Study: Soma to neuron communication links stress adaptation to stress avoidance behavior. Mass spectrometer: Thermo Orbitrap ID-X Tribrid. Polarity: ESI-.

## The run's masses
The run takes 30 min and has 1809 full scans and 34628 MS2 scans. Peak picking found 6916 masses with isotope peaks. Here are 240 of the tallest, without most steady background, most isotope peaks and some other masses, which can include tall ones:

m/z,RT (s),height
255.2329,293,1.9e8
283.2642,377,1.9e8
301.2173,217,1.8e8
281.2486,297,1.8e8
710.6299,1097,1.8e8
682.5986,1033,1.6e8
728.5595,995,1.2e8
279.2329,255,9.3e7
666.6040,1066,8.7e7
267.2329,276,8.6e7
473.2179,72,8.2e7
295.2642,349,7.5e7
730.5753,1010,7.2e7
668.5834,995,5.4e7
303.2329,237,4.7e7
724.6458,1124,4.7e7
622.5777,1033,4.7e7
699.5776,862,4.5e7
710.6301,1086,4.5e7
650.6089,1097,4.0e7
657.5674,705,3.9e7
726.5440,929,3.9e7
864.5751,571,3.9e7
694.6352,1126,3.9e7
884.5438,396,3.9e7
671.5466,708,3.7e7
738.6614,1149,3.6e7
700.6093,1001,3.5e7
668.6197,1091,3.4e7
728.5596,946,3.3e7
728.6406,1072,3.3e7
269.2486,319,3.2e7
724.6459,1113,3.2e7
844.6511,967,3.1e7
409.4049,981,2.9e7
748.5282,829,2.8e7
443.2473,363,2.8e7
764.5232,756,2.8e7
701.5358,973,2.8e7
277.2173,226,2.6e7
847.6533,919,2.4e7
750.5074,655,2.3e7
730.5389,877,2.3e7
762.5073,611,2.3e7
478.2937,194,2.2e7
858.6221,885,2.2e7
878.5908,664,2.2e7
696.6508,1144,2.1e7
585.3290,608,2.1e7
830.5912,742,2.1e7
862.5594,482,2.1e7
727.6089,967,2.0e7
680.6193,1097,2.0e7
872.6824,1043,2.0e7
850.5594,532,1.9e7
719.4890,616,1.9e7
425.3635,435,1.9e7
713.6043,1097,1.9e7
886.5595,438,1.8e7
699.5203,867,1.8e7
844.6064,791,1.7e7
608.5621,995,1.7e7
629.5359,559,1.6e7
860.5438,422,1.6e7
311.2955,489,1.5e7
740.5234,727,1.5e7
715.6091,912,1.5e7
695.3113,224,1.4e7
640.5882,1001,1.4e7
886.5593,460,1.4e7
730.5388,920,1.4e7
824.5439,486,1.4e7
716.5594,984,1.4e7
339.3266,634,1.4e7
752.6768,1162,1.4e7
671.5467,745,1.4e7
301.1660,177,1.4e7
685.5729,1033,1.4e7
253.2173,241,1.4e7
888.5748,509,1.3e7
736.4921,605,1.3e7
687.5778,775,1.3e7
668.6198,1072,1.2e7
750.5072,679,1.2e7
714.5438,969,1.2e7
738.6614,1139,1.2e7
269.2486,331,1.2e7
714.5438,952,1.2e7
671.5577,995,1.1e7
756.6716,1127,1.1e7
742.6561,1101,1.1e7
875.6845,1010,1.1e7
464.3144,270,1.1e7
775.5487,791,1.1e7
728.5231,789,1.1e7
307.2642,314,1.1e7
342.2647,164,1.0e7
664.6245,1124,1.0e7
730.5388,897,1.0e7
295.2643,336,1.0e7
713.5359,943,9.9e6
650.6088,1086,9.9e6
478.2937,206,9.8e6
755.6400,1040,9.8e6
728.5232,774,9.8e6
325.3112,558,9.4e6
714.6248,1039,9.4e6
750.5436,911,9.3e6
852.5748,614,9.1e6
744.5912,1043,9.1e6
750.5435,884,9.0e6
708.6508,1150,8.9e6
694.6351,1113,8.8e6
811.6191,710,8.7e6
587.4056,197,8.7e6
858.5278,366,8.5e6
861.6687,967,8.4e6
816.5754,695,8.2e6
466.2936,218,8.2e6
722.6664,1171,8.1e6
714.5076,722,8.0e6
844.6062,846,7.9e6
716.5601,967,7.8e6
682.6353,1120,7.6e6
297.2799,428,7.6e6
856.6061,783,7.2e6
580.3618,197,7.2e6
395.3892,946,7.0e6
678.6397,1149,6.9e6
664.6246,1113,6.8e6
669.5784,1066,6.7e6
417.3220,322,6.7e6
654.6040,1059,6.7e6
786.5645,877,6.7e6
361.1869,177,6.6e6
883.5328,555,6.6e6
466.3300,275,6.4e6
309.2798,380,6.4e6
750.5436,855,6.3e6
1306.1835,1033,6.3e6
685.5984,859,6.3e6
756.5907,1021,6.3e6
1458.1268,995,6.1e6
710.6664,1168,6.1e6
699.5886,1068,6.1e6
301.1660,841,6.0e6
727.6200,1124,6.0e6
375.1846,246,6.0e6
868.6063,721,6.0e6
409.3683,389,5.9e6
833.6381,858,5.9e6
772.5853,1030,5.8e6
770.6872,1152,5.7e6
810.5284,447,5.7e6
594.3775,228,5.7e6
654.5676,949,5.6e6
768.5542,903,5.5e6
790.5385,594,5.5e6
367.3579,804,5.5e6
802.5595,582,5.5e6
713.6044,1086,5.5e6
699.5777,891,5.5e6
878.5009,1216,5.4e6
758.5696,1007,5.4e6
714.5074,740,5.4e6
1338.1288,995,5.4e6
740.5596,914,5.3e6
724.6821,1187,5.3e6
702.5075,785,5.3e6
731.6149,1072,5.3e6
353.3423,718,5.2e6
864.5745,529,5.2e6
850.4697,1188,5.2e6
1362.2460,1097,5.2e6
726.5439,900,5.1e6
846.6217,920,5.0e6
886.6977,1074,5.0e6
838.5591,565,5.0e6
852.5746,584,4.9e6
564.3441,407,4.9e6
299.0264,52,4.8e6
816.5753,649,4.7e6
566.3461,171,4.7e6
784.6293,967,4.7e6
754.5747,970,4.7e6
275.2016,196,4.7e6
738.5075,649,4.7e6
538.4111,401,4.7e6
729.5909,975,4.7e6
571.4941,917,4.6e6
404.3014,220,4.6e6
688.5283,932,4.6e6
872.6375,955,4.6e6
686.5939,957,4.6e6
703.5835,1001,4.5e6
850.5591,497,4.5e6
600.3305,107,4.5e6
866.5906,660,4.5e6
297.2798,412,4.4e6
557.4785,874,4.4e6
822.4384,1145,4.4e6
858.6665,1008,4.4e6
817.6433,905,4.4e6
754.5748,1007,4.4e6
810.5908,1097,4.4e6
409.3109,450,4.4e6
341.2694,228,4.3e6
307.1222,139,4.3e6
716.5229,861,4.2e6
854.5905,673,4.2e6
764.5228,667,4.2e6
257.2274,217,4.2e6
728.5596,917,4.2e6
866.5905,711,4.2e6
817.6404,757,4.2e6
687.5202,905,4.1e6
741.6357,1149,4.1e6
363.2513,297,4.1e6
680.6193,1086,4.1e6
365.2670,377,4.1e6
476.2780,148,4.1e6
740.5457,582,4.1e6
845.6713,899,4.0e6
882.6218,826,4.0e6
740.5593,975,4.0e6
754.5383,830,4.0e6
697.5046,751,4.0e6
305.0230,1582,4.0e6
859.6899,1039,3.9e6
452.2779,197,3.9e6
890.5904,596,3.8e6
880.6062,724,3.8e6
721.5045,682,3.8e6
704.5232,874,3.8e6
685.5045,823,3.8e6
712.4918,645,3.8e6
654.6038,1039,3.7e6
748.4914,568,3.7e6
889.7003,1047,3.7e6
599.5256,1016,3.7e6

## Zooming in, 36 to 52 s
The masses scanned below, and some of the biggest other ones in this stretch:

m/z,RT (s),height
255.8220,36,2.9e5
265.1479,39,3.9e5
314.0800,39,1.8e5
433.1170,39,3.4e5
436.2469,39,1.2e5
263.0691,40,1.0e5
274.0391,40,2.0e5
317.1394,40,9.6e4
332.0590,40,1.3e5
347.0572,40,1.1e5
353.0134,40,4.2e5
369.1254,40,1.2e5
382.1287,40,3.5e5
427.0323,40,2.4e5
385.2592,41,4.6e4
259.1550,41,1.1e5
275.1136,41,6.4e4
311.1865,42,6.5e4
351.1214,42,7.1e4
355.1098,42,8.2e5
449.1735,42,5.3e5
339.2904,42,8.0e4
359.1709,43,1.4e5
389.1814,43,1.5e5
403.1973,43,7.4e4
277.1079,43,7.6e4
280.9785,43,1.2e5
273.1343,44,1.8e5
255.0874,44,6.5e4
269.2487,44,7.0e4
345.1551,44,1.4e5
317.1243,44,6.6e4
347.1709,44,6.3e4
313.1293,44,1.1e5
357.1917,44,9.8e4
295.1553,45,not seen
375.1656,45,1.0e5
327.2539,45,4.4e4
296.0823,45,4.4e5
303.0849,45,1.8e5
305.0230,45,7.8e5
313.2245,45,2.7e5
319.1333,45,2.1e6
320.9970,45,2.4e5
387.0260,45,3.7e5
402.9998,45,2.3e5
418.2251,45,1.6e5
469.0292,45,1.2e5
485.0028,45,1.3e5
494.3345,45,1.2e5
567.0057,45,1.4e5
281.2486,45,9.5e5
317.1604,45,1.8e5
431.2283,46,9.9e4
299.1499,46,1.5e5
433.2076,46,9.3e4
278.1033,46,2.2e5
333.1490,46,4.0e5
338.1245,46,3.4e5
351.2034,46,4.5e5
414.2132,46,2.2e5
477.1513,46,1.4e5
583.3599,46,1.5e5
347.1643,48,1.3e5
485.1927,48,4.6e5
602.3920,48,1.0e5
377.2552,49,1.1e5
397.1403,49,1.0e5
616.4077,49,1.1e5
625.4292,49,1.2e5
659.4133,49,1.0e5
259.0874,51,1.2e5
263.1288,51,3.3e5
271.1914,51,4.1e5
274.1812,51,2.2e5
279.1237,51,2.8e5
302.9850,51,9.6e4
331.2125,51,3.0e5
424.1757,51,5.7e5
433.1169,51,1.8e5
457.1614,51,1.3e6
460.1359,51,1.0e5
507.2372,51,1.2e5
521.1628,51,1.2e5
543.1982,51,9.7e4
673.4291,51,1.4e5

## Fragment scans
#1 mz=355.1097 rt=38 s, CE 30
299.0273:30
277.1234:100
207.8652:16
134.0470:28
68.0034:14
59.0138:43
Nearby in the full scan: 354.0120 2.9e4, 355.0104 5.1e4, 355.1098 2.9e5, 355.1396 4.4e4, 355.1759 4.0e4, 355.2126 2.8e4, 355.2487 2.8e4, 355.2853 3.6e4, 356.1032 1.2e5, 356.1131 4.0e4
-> C13H24ClN2O5S-; most likely C13H24N2O5S as [M+Cl]-. No structure assigned. This ion alone may not settle the call. Confidence 0.93.
Assigned peaks: 277.1234: C11H21N2O4S-; 59.0138: C2H3O2-

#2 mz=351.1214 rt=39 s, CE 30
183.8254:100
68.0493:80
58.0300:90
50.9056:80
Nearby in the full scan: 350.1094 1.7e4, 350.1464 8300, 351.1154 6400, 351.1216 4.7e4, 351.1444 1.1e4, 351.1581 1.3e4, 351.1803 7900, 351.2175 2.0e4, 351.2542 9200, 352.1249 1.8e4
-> Tentative composition C15H24ClO7-. This ion alone may not settle the call. Some main peaks are unassigned, so the spectrum may be mixed. The spectrum may be mixed.

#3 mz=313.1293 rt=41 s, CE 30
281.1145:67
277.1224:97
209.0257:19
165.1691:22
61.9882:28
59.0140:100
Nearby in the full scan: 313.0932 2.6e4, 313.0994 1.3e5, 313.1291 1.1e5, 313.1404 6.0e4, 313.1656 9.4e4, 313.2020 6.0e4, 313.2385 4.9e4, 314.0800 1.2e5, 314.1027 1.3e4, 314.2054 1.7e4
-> Tentative composition C15H21O7-. A better scan would help confirm this. Some main peaks are unassigned, so the spectrum may be mixed. The spectrum may be mixed.

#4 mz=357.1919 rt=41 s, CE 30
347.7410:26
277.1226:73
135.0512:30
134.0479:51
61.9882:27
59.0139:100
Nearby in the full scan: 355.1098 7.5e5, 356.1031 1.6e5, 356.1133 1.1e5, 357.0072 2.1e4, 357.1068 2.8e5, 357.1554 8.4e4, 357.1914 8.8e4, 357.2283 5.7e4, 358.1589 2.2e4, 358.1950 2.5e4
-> Tentative composition C18H29O7-. A better scan would help confirm this. Some main peaks are unassigned, so the spectrum may be mixed. The spectrum may be mixed.

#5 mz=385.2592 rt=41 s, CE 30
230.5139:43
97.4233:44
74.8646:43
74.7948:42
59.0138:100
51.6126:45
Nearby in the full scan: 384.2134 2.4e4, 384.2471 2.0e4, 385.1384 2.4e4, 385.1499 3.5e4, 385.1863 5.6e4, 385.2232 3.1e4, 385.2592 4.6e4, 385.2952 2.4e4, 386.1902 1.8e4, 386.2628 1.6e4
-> The ion is C21H37O6-. A better scan would help confirm this. Some main peaks are unassigned, so the spectrum may be mixed. The spectrum may be mixed.

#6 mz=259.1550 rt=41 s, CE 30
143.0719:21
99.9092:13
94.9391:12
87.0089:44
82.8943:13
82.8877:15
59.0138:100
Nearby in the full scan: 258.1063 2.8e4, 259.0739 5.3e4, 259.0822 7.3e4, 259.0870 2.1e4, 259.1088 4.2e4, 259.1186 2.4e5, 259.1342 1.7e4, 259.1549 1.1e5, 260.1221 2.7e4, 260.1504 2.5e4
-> The ion is C13H23O5-. Confidence 1.00.
Assigned peaks: 143.0719: C7H11O3-; 87.0089: C3H3O3-; 59.0138: C2H3O2-

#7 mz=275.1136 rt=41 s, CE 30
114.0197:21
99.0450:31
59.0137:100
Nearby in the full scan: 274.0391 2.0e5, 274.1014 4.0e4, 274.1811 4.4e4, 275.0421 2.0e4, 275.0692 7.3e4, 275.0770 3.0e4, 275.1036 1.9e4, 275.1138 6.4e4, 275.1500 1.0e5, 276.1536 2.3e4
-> The ion is C12H19O7-. A better scan would help confirm this. Confidence 0.97. The spectrum may be mixed.
Assigned peaks: 99.0450: C5H7O2-; 59.0137: C2H3O2-

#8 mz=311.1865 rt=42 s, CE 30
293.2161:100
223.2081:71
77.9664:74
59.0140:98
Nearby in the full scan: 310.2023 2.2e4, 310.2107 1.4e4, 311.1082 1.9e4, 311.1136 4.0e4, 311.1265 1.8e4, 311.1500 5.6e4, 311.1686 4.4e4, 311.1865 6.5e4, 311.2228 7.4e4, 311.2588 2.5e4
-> Tentative composition C17H27O5-. This ion alone may not settle the call. The spectrum may be mixed.

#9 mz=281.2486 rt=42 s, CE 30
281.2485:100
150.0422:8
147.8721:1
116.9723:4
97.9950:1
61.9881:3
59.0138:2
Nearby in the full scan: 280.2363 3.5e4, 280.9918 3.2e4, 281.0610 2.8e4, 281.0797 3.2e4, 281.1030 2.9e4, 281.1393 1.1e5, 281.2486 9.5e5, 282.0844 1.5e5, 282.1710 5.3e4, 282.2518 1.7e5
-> The ion is C18H33O2-. This ion alone may not settle the call.

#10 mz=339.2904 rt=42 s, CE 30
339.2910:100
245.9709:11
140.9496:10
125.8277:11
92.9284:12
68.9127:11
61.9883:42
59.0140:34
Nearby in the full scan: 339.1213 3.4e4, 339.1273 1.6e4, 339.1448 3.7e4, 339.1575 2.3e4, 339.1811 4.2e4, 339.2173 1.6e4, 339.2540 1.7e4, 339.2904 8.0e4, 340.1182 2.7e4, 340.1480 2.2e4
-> Tentative composition C21H39O3-. A better scan would help confirm this. The spectrum may be mixed.

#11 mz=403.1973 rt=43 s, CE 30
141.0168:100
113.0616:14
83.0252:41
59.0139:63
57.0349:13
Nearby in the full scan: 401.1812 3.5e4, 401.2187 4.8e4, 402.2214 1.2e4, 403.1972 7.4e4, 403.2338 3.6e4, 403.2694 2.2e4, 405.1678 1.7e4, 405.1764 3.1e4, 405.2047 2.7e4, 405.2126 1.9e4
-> The ion is C19H31O9-. A better scan would help confirm this. Some main peaks are unassigned, so the spectrum may be mixed.

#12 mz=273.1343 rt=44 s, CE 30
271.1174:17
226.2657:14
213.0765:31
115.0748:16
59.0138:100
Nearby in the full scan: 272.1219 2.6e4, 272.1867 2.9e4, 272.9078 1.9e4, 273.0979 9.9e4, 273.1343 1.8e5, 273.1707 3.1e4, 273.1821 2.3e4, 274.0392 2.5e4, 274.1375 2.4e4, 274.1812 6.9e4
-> The ion is C13H21O6-. Confidence 0.93.
Assigned peaks: 213.0765: C10H13O5-; 59.0138: C2H3O2-

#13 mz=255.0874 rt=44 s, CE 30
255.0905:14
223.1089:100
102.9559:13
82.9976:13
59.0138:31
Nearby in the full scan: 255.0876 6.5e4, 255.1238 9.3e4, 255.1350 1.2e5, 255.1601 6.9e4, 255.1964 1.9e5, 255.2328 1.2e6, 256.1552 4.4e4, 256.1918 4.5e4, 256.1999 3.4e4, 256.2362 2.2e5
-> Tentative composition C12H15O6-. A better scan would help confirm this. The spectrum may be mixed.

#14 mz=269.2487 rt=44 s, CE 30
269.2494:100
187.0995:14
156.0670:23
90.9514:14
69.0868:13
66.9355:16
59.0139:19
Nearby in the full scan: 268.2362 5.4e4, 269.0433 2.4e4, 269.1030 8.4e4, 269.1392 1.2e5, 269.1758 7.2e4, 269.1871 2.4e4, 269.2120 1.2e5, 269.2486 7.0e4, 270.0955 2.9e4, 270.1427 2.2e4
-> Tentative composition C17H33O2-. A better scan would help confirm this. The spectrum may be mixed.

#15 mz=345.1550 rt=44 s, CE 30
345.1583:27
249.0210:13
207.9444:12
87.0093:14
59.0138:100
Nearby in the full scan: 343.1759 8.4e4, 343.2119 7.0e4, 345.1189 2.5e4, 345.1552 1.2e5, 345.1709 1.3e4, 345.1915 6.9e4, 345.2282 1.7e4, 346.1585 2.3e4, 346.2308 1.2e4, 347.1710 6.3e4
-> The ion is C16H25O8-. Confidence 0.91.
Assigned peaks: 345.1583: C16H25O8- precursor; 87.0093: C3H3O3-; 59.0138: C2H3O2-

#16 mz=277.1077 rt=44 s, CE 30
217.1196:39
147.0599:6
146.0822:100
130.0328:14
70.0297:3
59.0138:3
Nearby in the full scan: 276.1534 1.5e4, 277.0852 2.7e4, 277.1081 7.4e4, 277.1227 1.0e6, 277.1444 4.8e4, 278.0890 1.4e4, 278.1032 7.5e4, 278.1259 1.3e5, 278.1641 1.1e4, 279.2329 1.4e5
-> Tentative composition C15H17O5-. A better scan would help confirm this. Some main peaks are unassigned, so the spectrum may be mixed. The spectrum may be mixed.

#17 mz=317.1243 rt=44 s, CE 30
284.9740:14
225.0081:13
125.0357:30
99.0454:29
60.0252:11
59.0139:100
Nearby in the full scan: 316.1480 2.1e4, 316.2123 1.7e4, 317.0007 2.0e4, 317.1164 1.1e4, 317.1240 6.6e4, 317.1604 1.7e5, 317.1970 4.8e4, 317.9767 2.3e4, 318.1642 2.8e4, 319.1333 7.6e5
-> The ion is C14H21O8-. A better scan would help confirm this. Confidence 0.93. The spectrum may be mixed.
Assigned peaks: 99.0454: C5H7O2-; 59.0139: C2H3O2-

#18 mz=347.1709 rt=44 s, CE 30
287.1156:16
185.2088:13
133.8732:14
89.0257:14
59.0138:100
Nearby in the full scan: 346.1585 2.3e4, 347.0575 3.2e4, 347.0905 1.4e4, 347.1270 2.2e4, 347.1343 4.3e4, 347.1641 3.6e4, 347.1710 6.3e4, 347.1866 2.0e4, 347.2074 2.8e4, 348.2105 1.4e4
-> Tentative composition C16H27O8-. Confidence 0.90. The spectrum may be mixed.
Assigned peaks: 59.0138: C2H3O2-

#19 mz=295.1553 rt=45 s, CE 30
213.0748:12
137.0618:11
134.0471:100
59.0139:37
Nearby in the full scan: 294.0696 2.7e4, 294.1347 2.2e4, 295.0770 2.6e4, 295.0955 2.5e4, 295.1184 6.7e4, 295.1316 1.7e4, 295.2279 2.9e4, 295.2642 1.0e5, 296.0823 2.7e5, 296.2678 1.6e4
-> The ion is C16H23O5-. A better scan would help confirm this.

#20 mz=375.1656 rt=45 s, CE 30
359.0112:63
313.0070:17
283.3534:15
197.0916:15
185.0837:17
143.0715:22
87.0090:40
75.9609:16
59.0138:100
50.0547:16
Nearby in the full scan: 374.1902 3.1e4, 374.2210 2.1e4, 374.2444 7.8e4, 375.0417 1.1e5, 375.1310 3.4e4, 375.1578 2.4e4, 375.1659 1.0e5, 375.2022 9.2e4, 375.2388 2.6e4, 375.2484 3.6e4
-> Tentative composition C17H27O9-. Confidence 0.57. The spectrum may be mixed.
Assigned peaks: 143.0715: C7H11O3-; 87.0090: C3H3O3-; 59.0138: C2H3O2-

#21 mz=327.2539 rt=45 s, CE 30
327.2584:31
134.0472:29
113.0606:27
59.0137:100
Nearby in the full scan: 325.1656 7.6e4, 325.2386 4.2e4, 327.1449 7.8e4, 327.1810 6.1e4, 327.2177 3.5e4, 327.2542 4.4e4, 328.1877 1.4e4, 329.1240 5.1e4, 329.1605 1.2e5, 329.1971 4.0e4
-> The ion is C19H35O4-. Confidence 0.99.
Assigned peaks: 113.0606: C6H9O2-; 59.0137: C2H3O2-

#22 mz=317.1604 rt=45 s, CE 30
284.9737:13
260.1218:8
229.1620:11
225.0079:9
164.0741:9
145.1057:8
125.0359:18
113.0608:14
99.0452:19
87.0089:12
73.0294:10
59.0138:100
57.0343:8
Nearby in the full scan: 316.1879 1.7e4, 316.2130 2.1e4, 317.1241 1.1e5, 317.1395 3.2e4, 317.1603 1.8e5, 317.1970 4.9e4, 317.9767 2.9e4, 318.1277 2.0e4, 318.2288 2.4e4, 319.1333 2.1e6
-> The ion is C15H25O7-. Confidence 0.92.
Assigned peaks: 113.0608: C6H9O2-; 99.0452: C5H7O2-; 87.0089: C3H3O3-; 73.0294: C3H5O2-; 59.0138: C2H3O2-; 57.0343: C3H5O-

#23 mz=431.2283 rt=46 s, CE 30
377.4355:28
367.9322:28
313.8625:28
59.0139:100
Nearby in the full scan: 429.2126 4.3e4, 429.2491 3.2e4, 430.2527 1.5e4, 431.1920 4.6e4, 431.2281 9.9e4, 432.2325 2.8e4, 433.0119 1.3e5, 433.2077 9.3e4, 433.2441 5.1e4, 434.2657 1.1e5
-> The ion is C21H35O9-. A better scan would help confirm this. Confidence 0.98.
Assigned peaks: 59.0139: C2H3O2-

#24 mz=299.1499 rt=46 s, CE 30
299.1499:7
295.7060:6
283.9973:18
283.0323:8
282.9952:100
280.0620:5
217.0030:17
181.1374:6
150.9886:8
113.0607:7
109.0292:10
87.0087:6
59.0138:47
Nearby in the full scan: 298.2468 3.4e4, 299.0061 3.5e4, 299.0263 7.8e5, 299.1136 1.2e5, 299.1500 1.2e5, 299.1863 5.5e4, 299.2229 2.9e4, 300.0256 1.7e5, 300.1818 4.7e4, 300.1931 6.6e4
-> The ion is C15H23O6-. This ion alone may not settle the call. The spectrum may be mixed.

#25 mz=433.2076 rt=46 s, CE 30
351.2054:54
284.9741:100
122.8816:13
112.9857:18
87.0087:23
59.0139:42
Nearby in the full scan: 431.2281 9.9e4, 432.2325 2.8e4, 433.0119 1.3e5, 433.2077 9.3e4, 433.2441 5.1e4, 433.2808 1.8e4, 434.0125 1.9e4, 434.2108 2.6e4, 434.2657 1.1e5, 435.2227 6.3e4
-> Tentative composition C20H33O10-. A better scan would help confirm this. The spectrum may be mixed.

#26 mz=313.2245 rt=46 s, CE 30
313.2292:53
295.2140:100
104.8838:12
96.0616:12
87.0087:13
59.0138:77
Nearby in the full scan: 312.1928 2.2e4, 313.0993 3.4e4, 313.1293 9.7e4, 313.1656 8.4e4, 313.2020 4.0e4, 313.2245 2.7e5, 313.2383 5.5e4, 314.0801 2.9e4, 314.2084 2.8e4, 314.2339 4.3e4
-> Neutral losses: H2O to 295.2140. Formula candidates: C15H29N4O3- 0.86. Top candidate: [M-H]- of C15H30N4O3. Assuming C15H29N4O3-: peaks explained: 295.2140 C15H27N4O2-, 87.0087 C3H3O3-, 59.0138 C2H3O2-. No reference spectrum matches. The spectrum may be mixed.

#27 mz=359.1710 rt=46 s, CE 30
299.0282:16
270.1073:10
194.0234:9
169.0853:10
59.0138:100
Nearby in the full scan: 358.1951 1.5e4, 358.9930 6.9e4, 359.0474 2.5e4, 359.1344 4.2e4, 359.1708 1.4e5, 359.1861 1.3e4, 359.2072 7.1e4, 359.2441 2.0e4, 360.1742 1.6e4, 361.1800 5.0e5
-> Tentative composition C17H27O8-. A better scan would help confirm this. Confidence 0.89. The spectrum may be mixed.
Assigned peaks: 59.0138: C2H3O2-

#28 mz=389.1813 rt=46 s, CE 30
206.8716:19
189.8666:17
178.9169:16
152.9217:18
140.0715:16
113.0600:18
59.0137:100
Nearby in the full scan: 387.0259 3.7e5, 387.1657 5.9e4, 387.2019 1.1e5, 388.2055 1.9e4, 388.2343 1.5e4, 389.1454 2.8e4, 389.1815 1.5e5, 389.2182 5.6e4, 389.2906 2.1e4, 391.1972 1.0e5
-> Tentative composition C18H29O9-. Confidence 0.65.
Assigned peaks: 113.0600: C6H9O2-; 59.0137: C2H3O2-

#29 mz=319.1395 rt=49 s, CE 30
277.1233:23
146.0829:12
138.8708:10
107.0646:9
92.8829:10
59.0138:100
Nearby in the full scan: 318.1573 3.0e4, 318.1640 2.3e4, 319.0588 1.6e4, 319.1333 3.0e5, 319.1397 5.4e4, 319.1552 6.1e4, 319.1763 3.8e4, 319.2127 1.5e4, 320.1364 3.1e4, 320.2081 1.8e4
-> Tentative composition C14H23O8-. Confidence 0.80. The spectrum may be mixed.
Assigned peaks: 59.0138: C2H3O2-

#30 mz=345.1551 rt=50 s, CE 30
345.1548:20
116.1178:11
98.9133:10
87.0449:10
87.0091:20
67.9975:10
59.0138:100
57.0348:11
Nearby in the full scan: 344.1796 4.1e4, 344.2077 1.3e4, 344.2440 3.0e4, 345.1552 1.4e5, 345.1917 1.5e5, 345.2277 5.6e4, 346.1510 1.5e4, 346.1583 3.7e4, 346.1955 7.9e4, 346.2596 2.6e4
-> The ion is C16H25O8-. Confidence 0.97.
Assigned peaks: 345.1548: C16H25O8- precursor; 87.0449: C4H7O2-; 87.0091: C3H3O3-; 59.0138: C2H3O2-; 57.0348: C3H5O-

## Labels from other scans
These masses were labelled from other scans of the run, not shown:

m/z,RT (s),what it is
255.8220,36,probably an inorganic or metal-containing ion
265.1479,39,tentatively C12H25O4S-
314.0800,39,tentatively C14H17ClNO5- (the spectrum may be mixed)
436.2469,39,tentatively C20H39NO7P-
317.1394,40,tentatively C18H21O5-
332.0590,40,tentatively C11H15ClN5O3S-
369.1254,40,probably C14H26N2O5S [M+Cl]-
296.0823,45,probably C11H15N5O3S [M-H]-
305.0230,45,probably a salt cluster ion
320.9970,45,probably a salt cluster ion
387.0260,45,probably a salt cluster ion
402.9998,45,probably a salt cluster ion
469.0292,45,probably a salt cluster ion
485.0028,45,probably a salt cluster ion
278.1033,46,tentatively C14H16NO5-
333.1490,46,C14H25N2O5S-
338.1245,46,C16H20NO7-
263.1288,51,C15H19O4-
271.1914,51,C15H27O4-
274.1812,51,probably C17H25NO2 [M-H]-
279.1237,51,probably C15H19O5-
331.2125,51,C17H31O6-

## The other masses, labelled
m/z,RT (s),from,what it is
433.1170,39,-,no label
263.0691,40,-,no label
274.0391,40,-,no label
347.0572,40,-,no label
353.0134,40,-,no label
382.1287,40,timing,probably [M+NO3]- of the molecule that gives 355.1098 (C13H24N2O5S)
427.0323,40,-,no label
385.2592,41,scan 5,probably C21H37O6- (the spectrum may be mixed)
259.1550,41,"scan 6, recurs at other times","C13H23O5- (perhaps background, or a peak's tail)"
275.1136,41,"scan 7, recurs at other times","probably C12H19O7- (the spectrum may be mixed) (perhaps background, or a peak's tail)"
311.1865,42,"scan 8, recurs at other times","tentatively C17H27O5- (the spectrum may be mixed) (perhaps background, or a peak's tail)"
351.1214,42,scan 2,tentatively C15H24ClO7- (the spectrum may be mixed)
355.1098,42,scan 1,probably C13H24N2O5S [M+Cl]-
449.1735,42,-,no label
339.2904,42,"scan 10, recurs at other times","tentatively C21H39O3- (the spectrum may be mixed) (perhaps background, or a peak's tail)"
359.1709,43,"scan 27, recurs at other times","tentatively C17H27O8- (the spectrum may be mixed) (perhaps background, or a peak's tail)"
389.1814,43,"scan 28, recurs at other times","tentatively C18H29O9- (perhaps background, or a peak's tail)"
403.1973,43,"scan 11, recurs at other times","probably C19H31O9- (the spectrum may be mixed) (perhaps background, or a peak's tail)"
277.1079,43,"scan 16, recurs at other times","tentatively C15H17O5- (the spectrum may be mixed) (perhaps background, or a peak's tail)"
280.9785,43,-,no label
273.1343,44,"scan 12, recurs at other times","C13H21O6- (perhaps background, or a peak's tail)"
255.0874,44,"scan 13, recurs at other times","tentatively C12H15O6- (the spectrum may be mixed) (perhaps background, or a peak's tail)"
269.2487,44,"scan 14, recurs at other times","tentatively C17H33O2- (the spectrum may be mixed) (perhaps background, or a peak's tail)"
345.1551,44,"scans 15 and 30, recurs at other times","C16H25O8- (perhaps background, or a peak's tail)"
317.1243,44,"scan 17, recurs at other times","probably C14H21O8- (the spectrum may be mixed) (perhaps background, or a peak's tail)"
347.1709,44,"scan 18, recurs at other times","tentatively C16H27O8- (the spectrum may be mixed) (perhaps background, or a peak's tail)"
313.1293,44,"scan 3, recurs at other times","tentatively C15H21O7- (the spectrum may be mixed) (perhaps background, or a peak's tail)"
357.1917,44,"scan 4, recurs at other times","tentatively C18H29O7- (the spectrum may be mixed) (perhaps background, or a peak's tail)"
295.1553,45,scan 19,"probably C16H23O5- (not in the survey scan, so doubtful)"
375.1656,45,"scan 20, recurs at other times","tentatively C17H27O9- (the spectrum may be mixed) (perhaps background, or a peak's tail)"
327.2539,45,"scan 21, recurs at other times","C19H35O4- (perhaps background, or a peak's tail)"
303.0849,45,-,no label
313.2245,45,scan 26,no label
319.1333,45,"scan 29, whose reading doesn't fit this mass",no label
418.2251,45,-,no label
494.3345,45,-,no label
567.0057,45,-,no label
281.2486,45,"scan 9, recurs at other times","probably C18H33O2- (perhaps background, or a peak's tail)"
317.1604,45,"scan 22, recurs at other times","C15H25O7- (perhaps background, or a peak's tail)"
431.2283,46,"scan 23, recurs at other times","probably C21H35O9- (perhaps background, or a peak's tail)"
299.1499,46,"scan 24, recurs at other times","probably C15H23O6- (the spectrum may be mixed) (perhaps background, or a peak's tail)"
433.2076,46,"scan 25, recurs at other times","tentatively C20H33O10- (the spectrum may be mixed) (perhaps background, or a peak's tail)"
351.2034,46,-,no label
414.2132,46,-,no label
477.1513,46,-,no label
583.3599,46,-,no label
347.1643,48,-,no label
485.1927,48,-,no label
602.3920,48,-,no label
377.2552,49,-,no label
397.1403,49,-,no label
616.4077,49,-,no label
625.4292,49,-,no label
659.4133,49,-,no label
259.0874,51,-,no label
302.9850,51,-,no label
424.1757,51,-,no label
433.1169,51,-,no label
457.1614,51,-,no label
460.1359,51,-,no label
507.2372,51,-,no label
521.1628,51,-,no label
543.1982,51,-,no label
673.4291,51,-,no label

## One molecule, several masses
- At 42 s, 2 masses probably come from one molecule, C13H24N2O5S: 355.1098 [M+Cl]- and 382.1287 [M+NO3]-.